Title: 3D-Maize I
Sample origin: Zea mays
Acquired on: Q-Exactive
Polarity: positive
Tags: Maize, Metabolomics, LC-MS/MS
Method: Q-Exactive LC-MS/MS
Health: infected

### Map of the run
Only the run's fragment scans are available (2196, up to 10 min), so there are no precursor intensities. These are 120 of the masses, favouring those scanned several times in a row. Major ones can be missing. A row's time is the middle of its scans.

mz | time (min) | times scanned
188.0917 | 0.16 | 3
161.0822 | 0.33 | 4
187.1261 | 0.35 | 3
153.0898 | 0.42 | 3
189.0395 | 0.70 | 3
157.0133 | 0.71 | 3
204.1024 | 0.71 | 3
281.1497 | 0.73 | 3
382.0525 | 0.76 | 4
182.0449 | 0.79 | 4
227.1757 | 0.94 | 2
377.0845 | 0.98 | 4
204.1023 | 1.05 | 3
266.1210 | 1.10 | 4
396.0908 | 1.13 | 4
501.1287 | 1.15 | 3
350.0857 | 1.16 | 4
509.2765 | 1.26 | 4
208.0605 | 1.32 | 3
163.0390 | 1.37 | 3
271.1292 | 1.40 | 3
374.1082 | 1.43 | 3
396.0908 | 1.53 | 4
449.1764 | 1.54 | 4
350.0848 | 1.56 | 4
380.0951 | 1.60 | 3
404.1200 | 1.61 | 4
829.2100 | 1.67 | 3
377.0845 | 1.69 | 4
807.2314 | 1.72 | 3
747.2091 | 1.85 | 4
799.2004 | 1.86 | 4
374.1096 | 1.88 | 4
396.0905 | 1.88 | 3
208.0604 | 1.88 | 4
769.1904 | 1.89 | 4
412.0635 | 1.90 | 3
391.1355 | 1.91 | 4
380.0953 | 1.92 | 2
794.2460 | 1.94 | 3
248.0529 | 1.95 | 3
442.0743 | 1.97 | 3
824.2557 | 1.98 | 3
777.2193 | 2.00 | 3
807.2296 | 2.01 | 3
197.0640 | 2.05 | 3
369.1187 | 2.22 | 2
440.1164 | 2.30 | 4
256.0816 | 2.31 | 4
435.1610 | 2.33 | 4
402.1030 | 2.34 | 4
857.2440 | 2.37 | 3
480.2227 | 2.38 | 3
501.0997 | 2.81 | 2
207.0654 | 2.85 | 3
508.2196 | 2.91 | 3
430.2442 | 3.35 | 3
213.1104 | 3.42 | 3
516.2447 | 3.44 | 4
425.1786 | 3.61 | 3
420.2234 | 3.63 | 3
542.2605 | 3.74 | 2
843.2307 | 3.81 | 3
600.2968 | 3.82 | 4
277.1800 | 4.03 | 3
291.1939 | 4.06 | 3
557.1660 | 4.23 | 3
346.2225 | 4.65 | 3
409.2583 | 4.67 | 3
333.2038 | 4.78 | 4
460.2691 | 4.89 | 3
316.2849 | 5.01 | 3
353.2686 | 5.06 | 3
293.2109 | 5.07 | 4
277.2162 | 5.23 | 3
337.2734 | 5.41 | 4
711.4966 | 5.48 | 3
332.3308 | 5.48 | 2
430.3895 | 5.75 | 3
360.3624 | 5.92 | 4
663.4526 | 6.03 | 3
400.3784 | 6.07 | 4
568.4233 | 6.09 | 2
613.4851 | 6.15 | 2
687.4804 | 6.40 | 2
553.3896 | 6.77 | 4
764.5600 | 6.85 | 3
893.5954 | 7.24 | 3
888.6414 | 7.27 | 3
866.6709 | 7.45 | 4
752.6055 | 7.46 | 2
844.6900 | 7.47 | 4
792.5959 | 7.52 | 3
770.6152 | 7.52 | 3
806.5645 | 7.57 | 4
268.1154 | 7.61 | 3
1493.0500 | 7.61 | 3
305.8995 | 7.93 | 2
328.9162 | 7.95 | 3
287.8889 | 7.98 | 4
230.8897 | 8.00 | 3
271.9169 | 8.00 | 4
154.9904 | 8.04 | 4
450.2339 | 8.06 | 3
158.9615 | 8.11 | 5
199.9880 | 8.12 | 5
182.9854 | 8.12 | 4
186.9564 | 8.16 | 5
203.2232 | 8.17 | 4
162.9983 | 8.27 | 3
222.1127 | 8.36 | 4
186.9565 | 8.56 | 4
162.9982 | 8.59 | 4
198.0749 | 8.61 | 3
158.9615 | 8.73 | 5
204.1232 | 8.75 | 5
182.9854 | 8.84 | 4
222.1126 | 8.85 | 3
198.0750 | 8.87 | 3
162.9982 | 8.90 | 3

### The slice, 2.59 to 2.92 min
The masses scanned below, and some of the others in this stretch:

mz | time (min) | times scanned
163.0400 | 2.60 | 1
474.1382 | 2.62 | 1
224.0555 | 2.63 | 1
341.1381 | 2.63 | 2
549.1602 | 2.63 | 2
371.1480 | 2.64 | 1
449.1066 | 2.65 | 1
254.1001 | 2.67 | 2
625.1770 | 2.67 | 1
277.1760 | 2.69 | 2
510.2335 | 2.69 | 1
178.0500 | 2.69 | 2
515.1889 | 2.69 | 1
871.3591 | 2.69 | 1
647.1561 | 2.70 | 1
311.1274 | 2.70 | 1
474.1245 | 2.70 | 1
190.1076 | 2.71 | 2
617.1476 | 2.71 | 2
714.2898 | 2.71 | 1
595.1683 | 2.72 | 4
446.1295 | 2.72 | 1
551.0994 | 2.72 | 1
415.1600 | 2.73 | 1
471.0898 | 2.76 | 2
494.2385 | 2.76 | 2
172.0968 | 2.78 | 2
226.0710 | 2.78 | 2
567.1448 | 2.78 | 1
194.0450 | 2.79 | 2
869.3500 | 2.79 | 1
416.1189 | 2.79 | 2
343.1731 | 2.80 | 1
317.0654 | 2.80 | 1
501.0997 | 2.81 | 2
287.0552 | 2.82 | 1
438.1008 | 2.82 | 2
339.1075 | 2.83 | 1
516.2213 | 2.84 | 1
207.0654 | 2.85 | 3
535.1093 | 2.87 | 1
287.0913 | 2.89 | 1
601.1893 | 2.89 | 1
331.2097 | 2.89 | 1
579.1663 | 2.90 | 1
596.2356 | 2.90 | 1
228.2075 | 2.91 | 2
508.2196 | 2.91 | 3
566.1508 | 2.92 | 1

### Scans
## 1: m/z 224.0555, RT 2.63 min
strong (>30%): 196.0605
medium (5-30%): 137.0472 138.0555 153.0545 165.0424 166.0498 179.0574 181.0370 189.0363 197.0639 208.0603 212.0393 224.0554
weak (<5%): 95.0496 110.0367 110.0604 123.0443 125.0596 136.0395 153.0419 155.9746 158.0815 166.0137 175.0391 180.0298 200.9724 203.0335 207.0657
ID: The ion is C10H10NO5+. (p = 0.99).
Assigned peaks: 123.0443 C7H7O2+; 137.0472 C7H7NO2+•; 138.0555 C7H8NO2+ loss of C3H2O3; 153.0545 C8H9O3+ loss of C2HNO2; 166.0498 C8H8NO3+ loss of C2H2O2; 196.0605 C9H10NO4+ loss of CO; 224.0554 C10H10NO5+ precursor

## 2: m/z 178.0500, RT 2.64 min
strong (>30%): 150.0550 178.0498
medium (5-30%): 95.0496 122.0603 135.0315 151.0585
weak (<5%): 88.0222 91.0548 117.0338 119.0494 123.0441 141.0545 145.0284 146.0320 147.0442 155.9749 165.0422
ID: The ion is C9H8NO3+. (p = 1.00).
Assigned peaks: 95.0496 C6H7O+ loss of C3HNO2; 122.0603 C7H8NO+ loss of C2O2; 150.0550 C8H8NO2+ loss of CO; 178.0498 C9H8NO3+ precursor

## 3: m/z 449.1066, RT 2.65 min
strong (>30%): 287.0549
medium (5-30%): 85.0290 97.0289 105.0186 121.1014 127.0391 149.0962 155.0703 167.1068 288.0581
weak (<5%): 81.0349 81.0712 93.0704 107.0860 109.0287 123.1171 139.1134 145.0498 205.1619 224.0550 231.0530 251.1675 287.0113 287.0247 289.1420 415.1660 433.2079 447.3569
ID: Level 3: C21H20O11 | [M+H]+ | Kaempferol-3-O-glucoside or isomer | O=c1c(OC2OC(CO)C(O)C(O)C2O)c(-c2ccc(O)cc2)oc2cc(O)cc(O)c12. Class: Phenylpropanoids and polyketides > Flavonoids.
Assigned peaks: 85.0290 C4H5O2+; 97.0289 C5H5O2+; 109.0287 C6H5O2+; 127.0391 C6H7O3+; 145.0498 C6H9O4+; 287.0549 C15H11O6+

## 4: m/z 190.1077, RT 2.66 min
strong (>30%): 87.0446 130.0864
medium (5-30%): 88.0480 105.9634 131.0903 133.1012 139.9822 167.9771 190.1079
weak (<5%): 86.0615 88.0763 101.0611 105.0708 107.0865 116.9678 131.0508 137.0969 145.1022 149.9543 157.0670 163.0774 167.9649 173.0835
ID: The ion is C8H16NO4+. (p = 1.00). Class: Carboxylic acids and derivatives.
Assigned peaks: 87.0446 C4H7O2+; 88.0763 C4H10NO+; 130.0864 C6H12NO2+ loss of C2H4O2; 190.1079 C8H16NO4+ precursor

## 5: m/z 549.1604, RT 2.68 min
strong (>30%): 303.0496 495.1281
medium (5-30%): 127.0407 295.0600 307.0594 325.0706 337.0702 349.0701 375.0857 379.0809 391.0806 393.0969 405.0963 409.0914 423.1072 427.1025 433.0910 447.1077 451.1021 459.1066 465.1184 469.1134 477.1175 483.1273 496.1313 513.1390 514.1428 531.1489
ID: C26H29O13+; most likely C26H28O13 as [M+H]+. No structure assigned. (p = 1.00). Class: Flavonoids.
Chance of each structure for C26H28O13 [M+H]+: 0.06 CC1OC(c2c(O)c(C3OCC(O)C(O)C3O)c3oc(-c4ccc(O)cc4)cc(=O)c3c2O)C(O)C(O)C1O (in silico); 0.04 CC1OC(c2c(O)c(C3OCC(O)C(O)C3O)c(O)c3c(=O)cc(-c4ccc(O)cc4)oc23)C(O)C(O)C1O (in silico); 0.90 other
Assigned peaks: 295.0600 C17H11O5+; 303.0496 C15H11O7+; 307.0594 C18H11O5+; 325.0706 C18H13O6+; 337.0702 C19H13O6+; 405.0963 C23H17O7+; 423.1072 C23H19O8+; 427.1025 C22H19O9+; 433.0910 C24H17O8+; 447.1077 C25H19O8+; 451.1021 C24H19O9+; 459.1066 C26H19O8+; 465.1184 C25H21O9+; 469.1134 C24H21O10+; 477.1175 C26H21O9+; 495.1281 C26H23O10+ loss of 3 H2O; 513.1390 C26H25O11+ loss of 2 H2O; 531.1489 C26H27O12+ loss of H2O

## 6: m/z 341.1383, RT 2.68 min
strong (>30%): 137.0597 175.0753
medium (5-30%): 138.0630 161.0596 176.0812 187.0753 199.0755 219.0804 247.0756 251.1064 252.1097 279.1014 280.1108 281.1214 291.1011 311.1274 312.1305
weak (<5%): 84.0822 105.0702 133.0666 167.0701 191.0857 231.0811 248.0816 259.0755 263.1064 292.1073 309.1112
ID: The ion is C20H21O5+. (p = 1.00).
Assigned peaks: 105.0702 C8H9+; 137.0597 C8H9O2+; 161.0596 C10H9O2+; 167.0701 C9H11O3+; 175.0753 C11H11O2+; 187.0753 C12H11O2+; 191.0857 C15H11+; 199.0755 C13H11O2+; 219.0804 C16H11O+; 231.0811 C17H11O+; 247.0756 C17H11O2+; 251.1064 C17H15O2+ loss of C3H6O3; 263.1064 C18H15O2+ loss of C2H6O3; 279.1014 C18H15O3+ loss of C2H6O2; 291.1011 C19H15O3+; 311.1274 C19H19O4+ loss of CH2O

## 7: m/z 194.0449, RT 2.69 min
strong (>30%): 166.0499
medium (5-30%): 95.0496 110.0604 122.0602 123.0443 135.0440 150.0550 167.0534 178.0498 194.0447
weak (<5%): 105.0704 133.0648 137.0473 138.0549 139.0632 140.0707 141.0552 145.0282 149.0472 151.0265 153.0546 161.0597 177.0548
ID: The ion is C9H8NO4+. (p = 1.00).
Assigned peaks: 95.0496 C6H7O+ loss of C3HNO3; 110.0604 C6H8NO+ loss of C3O3; 122.0602 C7H8NO+ loss of C2O3; 123.0443 C7H7O2+ loss of C2HNO2; 135.0440 C8H7O2+ loss of CHNO2; 150.0550 C8H8NO2+ loss of CO2; 166.0499 C8H8NO3+ loss of CO; 194.0447 C9H8NO4+ precursor

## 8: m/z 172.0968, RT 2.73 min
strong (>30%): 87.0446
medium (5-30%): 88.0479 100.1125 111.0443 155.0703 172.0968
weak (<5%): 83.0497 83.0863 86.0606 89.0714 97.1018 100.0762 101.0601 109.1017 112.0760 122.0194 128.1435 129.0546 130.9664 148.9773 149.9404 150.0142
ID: The ion is C8H14NO3+. (p = 0.99).
Assigned peaks: 87.0446 C4H7O2+ loss of C4H7NO; 100.1125 C6H14N+ loss of C2O3; 111.0443 C6H7O2+ loss of C2H7NO; 155.0703 C8H11O3+ loss of NH3; 172.0968 C8H14NO3+ precursor

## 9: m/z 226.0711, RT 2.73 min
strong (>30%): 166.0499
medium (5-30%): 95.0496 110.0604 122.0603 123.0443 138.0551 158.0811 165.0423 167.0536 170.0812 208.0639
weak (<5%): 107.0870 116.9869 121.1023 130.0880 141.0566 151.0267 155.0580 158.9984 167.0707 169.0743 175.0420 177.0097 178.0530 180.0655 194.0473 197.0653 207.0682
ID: [M+H]+ of C10H11NO5; best candidate, uncertain: HDMBOA, COc1ccc2c(c1)OC(O)C(=O)N2OC. (p = 0.64).
Chance of each structure for C10H11NO5 [M+H]+: 0.64 HDMBOA, COc1ccc2c(c1)OC(O)C(=O)N2OC; 0.04 4-hydroxy-2,7-dimethoxy-1,4-benzoxazin-3-one, COc1ccc2c(c1)OC(OC)C(=O)N2O; 0.03 COC(=O)C(=O)Nc1cc(OC)ccc1O (in silico); 0.29 other
Assigned peaks: 95.0496 C6H7O+; 110.0604 C6H8NO+; 122.0603 C7H8NO+; 123.0443 C7H7O2+; 138.0551 C7H8NO2+ loss of C3H4O3; 166.0499 C8H8NO3+ loss of C2H4O2; 170.0812 C8H12NO3+ loss of C2O2

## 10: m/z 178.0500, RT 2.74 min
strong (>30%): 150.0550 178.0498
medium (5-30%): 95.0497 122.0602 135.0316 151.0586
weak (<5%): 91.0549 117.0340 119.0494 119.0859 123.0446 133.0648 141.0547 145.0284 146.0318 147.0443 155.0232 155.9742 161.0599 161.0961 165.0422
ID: The ion is C9H8NO3+. (p = 1.00).
Assigned peaks: 95.0497 C6H7O+ loss of C3HNO2; 119.0494 C8H7O+ loss of CHNO2; 122.0602 C7H8NO+ loss of C2O2; 150.0550 C8H8NO2+ loss of CO; 178.0498 C9H8NO3+ precursor

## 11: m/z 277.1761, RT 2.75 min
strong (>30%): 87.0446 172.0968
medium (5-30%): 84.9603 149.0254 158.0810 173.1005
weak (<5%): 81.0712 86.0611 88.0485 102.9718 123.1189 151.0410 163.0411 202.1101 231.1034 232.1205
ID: Ion formula probably C12H25N2O5+. (p = 0.90).
Assigned peaks: 87.0446 C4H7O2+; 158.0810 C7H12NO3+; 172.0968 C8H14NO3+

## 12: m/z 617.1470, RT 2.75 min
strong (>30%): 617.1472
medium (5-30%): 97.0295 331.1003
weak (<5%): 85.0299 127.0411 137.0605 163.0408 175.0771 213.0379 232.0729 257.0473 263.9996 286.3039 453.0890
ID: Tentatively Veronicastroside, CC1OC(OC2C(Oc3cc(O)c4c(=O)cc(-c5ccc(O)c(O)c5)oc4c3)OC(CO)C(O)C2O)C(O)C(O)C1O or a related isomer (C27H30O15, [M+Na]+). (p = 0.60).
Assigned peaks: 97.0295 C5H5O2+; 137.0605 C8H9O2+; 213.0379 C7H10NaO6+; 232.0729 C13H12O4+•; 331.1003 C12H20NaO9+; 453.0890 C16H21O15+; 617.1472 C27H30NaO15+ precursor

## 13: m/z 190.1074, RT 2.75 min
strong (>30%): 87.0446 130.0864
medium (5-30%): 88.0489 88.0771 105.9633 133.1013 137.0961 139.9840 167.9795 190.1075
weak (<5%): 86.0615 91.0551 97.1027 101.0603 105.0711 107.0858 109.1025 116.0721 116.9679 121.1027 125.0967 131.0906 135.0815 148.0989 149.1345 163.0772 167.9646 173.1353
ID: The ion is C8H16NO4+. (p = 1.00). Class: Carboxylic acids and derivatives.
Assigned peaks: 87.0446 C4H7O2+; 101.0603 C5H9O2+ loss of C3H7NO2; 130.0864 C6H12NO2+ loss of C2H4O2; 190.1075 C8H16NO4+ precursor

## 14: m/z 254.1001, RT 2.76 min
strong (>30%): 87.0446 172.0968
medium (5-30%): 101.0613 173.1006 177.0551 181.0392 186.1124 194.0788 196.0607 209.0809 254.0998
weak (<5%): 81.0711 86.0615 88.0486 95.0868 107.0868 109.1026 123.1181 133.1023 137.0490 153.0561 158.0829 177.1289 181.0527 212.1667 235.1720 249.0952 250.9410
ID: [M+Na]+ of C10H17NO5; best candidate, uncertain: 2-[acetyl(2-acetyloxyethyl)amino]ethyl acetate, CC(=O)OCCN(CCOC(C)=O)C(C)=O. (p = 0.63).
Chance of each structure for C10H17NO5 [M+Na]+: 0.63 2-[acetyl(2-acetyloxyethyl)amino]ethyl acetate, CC(=O)OCCN(CCOC(C)=O)C(C)=O; 0.37 other
Assigned peaks: 87.0446 C4H7O2+; 172.0968 C8H14NO3+ loss of C2H3NaO2; 177.0551 C10H9O3+; 186.1124 C9H16NO3+ loss of CHNaO2; 194.0788 C8H13NNaO3+ loss of C2H4O2; 254.0998 C10H17NNaO5+ precursor

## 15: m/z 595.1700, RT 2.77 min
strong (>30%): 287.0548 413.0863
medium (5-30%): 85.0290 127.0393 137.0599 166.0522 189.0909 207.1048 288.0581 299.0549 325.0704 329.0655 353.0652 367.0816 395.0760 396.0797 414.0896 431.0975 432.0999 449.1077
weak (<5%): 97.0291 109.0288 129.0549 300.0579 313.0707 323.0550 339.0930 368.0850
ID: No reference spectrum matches. No confident formula. By mass alone: 127.0393 C6H7O3+, 85.0290 C4H5O2+.

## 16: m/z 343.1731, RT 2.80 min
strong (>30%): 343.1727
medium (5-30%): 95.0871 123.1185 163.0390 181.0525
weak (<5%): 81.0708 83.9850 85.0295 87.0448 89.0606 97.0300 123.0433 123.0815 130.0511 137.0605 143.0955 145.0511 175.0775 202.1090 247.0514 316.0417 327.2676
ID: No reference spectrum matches. No confident formula. By mass alone: 145.0511 C7H5N4+, 137.0605 C8H9O2+, 123.0815 C8H11O+, 89.0606 C4H9O2+, 87.0448 C4H7O2+.

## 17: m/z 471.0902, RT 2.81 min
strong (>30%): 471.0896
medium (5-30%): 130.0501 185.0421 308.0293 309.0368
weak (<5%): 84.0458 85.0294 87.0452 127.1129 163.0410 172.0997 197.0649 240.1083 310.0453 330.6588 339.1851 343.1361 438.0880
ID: [M+Na]+ of C21H20O11; probably Kaempferol-3-O-glucoside, O=c1c(OC2OC(CO)C(O)C(O)C2O)c(-c2ccc(O)cc2)oc2cc(O)cc(O)c12 or a near isomer. (p = 0.71). Class: Flavonoids.
Assigned peaks: 85.0294 C4H5O2+; 87.0452 C4H7O2+; 185.0421 C6H10NaO5+; 308.0293 C15H9NaO6+•; 309.0368 C15H10NaO6+; 310.0453 C15H11NaO6+•; 471.0896 C21H20NaO11+ precursor

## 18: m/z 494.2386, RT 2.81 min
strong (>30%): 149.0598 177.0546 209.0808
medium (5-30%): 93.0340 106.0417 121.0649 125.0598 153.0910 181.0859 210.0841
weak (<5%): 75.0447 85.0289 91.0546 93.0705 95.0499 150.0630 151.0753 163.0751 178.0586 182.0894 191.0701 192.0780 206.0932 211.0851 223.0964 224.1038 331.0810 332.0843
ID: C25H36NO9+; most likely C25H32O9 as [M+NH4]+. No structure assigned. (p = 0.99).
Chance of each structure for C25H32O9 [M+NH4]+: 0.12 COc1cc(C(OC(C)=O)C(C)Oc2c(OC)cc(C=CCO)cc2OC)cc(OC)c1OC; 0.88 other
Assigned peaks: 93.0340 C6H5O+; 121.0649 C8H9O+; 125.0598 C7H9O2+; 149.0598 C9H9O2+; 153.0910 C9H13O2+; 177.0546 C10H9O3+; 181.0859 C10H13O3+; 191.0701 C11H11O3+; 209.0808 C11H13O4+

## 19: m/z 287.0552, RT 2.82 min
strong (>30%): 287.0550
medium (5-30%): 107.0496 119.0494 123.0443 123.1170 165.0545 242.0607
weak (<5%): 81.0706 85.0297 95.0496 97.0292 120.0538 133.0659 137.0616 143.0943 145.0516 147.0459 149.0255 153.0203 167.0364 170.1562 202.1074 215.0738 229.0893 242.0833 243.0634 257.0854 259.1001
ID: Ion formula probably C15H11O6+.

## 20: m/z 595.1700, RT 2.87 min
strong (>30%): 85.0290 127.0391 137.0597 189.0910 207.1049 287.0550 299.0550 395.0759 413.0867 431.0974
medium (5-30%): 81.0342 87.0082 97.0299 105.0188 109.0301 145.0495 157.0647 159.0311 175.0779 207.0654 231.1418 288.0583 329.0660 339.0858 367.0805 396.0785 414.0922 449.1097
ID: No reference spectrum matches. No confident formula. By mass alone: 127.0391 C6H7O3+, 105.0188 C3H5O4+, 87.0082 C3H3O3+, 85.0290 C4H5O2+, 81.0342 C5H5O+.

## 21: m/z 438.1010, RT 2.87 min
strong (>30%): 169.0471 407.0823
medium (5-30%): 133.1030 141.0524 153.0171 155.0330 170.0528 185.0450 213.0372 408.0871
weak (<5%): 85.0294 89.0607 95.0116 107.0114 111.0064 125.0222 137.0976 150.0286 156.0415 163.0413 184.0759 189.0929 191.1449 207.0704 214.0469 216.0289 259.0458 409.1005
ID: C17H21NNaO11+; most likely C17H21NO11 as [M+Na]+. No structure assigned. Another ion of the same compound would help confirm this. (p = 0.87).
Assigned peaks: 111.0064 C3H4NaO3+; 141.0524 C5H10NaO3+; 153.0171 C5H6NaO4+; 169.0471 C6H10NaO4+; 185.0450 C8H9O5+; 213.0372 C7H10NaO6+; 216.0289 C11H6NO4+; 407.0823 C16H18NNaO10+•

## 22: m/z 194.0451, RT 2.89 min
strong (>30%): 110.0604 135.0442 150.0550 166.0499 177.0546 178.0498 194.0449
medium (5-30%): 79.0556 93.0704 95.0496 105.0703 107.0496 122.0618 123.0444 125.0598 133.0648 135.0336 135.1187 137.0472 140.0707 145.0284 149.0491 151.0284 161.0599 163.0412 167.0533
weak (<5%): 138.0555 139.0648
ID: The ion is C9H8NO4+. (p = 1.00).
Assigned peaks: 95.0496 C6H7O+ loss of C3HNO3; 107.0496 C7H7O+ loss of C2HNO3; 110.0604 C6H8NO+ loss of C3O3; 123.0444 C7H7O2+ loss of C2HNO2; 135.0442 C8H7O2+ loss of CHNO2; 138.0555 C7H8NO2+ loss of C2O2; 150.0550 C8H8NO2+ loss of CO2; 166.0499 C8H8NO3+ loss of CO; 194.0449 C9H8NO4+ precursor

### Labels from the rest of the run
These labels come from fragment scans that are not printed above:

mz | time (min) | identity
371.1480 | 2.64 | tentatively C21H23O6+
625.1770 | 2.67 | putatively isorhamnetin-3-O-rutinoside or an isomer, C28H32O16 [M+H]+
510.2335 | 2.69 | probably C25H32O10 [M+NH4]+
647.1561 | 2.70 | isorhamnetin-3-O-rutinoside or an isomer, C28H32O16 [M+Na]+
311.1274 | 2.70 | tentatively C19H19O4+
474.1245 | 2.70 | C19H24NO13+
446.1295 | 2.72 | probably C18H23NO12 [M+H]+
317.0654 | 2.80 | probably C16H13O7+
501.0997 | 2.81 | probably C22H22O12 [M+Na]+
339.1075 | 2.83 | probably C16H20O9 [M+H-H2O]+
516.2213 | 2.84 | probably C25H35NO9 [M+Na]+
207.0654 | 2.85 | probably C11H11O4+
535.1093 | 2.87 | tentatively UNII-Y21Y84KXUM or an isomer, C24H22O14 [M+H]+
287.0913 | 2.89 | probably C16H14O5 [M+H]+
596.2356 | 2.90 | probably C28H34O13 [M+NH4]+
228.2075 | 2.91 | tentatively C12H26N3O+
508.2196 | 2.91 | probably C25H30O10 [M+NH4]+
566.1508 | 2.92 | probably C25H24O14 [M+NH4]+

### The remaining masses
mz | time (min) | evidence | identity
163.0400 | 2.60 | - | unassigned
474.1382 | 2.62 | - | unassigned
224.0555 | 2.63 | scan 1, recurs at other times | C10H10NO5+ (perhaps background, or a peak's tail)
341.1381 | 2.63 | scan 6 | C20H21O5+
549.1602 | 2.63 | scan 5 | probably C26H28O13 [M+H]+
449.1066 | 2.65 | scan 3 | tentatively Kaempferol-3-O-glucoside or an isomer, C21H20O11 [M+H]+
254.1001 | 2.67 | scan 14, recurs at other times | tentatively 2-[acetyl(2-acetyloxyethyl)amino]ethyl acetate, C10H17NO5 [M+Na]+, usually a lab contaminant (perhaps background, or a peak's tail)
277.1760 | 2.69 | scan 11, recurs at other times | tentatively C12H25N2O5+ (perhaps background, or a peak's tail)
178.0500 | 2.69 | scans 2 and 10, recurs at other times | C9H8NO3+ (perhaps background, or a peak's tail)
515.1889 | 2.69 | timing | probably [M+Na]+ of the molecule that gives 510.2335 (C25H32O10)
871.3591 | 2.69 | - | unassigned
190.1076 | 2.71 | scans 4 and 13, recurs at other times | C8H16NO4+ (perhaps background, or a peak's tail)
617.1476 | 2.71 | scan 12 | tentatively Veronicastroside or an isomer, C27H30O15 [M+Na]+
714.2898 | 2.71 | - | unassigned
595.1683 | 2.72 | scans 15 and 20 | unassigned
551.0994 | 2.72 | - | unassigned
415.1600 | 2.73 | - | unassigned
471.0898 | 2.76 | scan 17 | likely Kaempferol-3-O-glucoside or an isomer, C21H20O11 [M+Na]+
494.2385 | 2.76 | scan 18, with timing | probably [M+H]+ of the molecule that gives 516.2213 (C25H35NO9)
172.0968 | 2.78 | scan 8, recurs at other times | C8H14NO3+ (perhaps background, or a peak's tail)
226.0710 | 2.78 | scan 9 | tentatively HDMBOA, C10H11NO5 [M+H]+
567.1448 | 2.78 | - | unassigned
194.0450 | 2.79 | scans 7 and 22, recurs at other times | C9H8NO4+ (perhaps background, or a peak's tail)
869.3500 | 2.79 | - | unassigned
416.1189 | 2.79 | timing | probably [M+H]+ of the molecule that gives 438.1008 (C17H21NO11)
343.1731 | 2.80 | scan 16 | unassigned
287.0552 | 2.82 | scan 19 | tentatively C15H11O6+
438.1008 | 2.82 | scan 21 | probably C17H21NO11 [M+Na]+
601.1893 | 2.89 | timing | probably [M+Na]+ of the molecule that gives 596.2356 (C28H34O13)
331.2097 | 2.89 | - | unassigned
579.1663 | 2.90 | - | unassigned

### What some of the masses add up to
- At 2.69 min, 2 masses probably come from one molecule, C25H32O10: 510.2335 [M+NH4]+ and 515.1889 [M+Na]+.
- At 2.82 min, 2 masses probably come from one molecule, C17H21NO11: 438.1008 [M+Na]+ and 416.1189 [M+H]+.
- At 2.84 min, 2 masses probably come from one molecule, C25H35NO9: 516.2213 [M+Na]+ and 494.2385 [M+H]+.
- At 2.90 min, 2 masses probably come from one molecule, C28H34O13: 596.2356 [M+NH4]+ and 601.1893 [M+Na]+.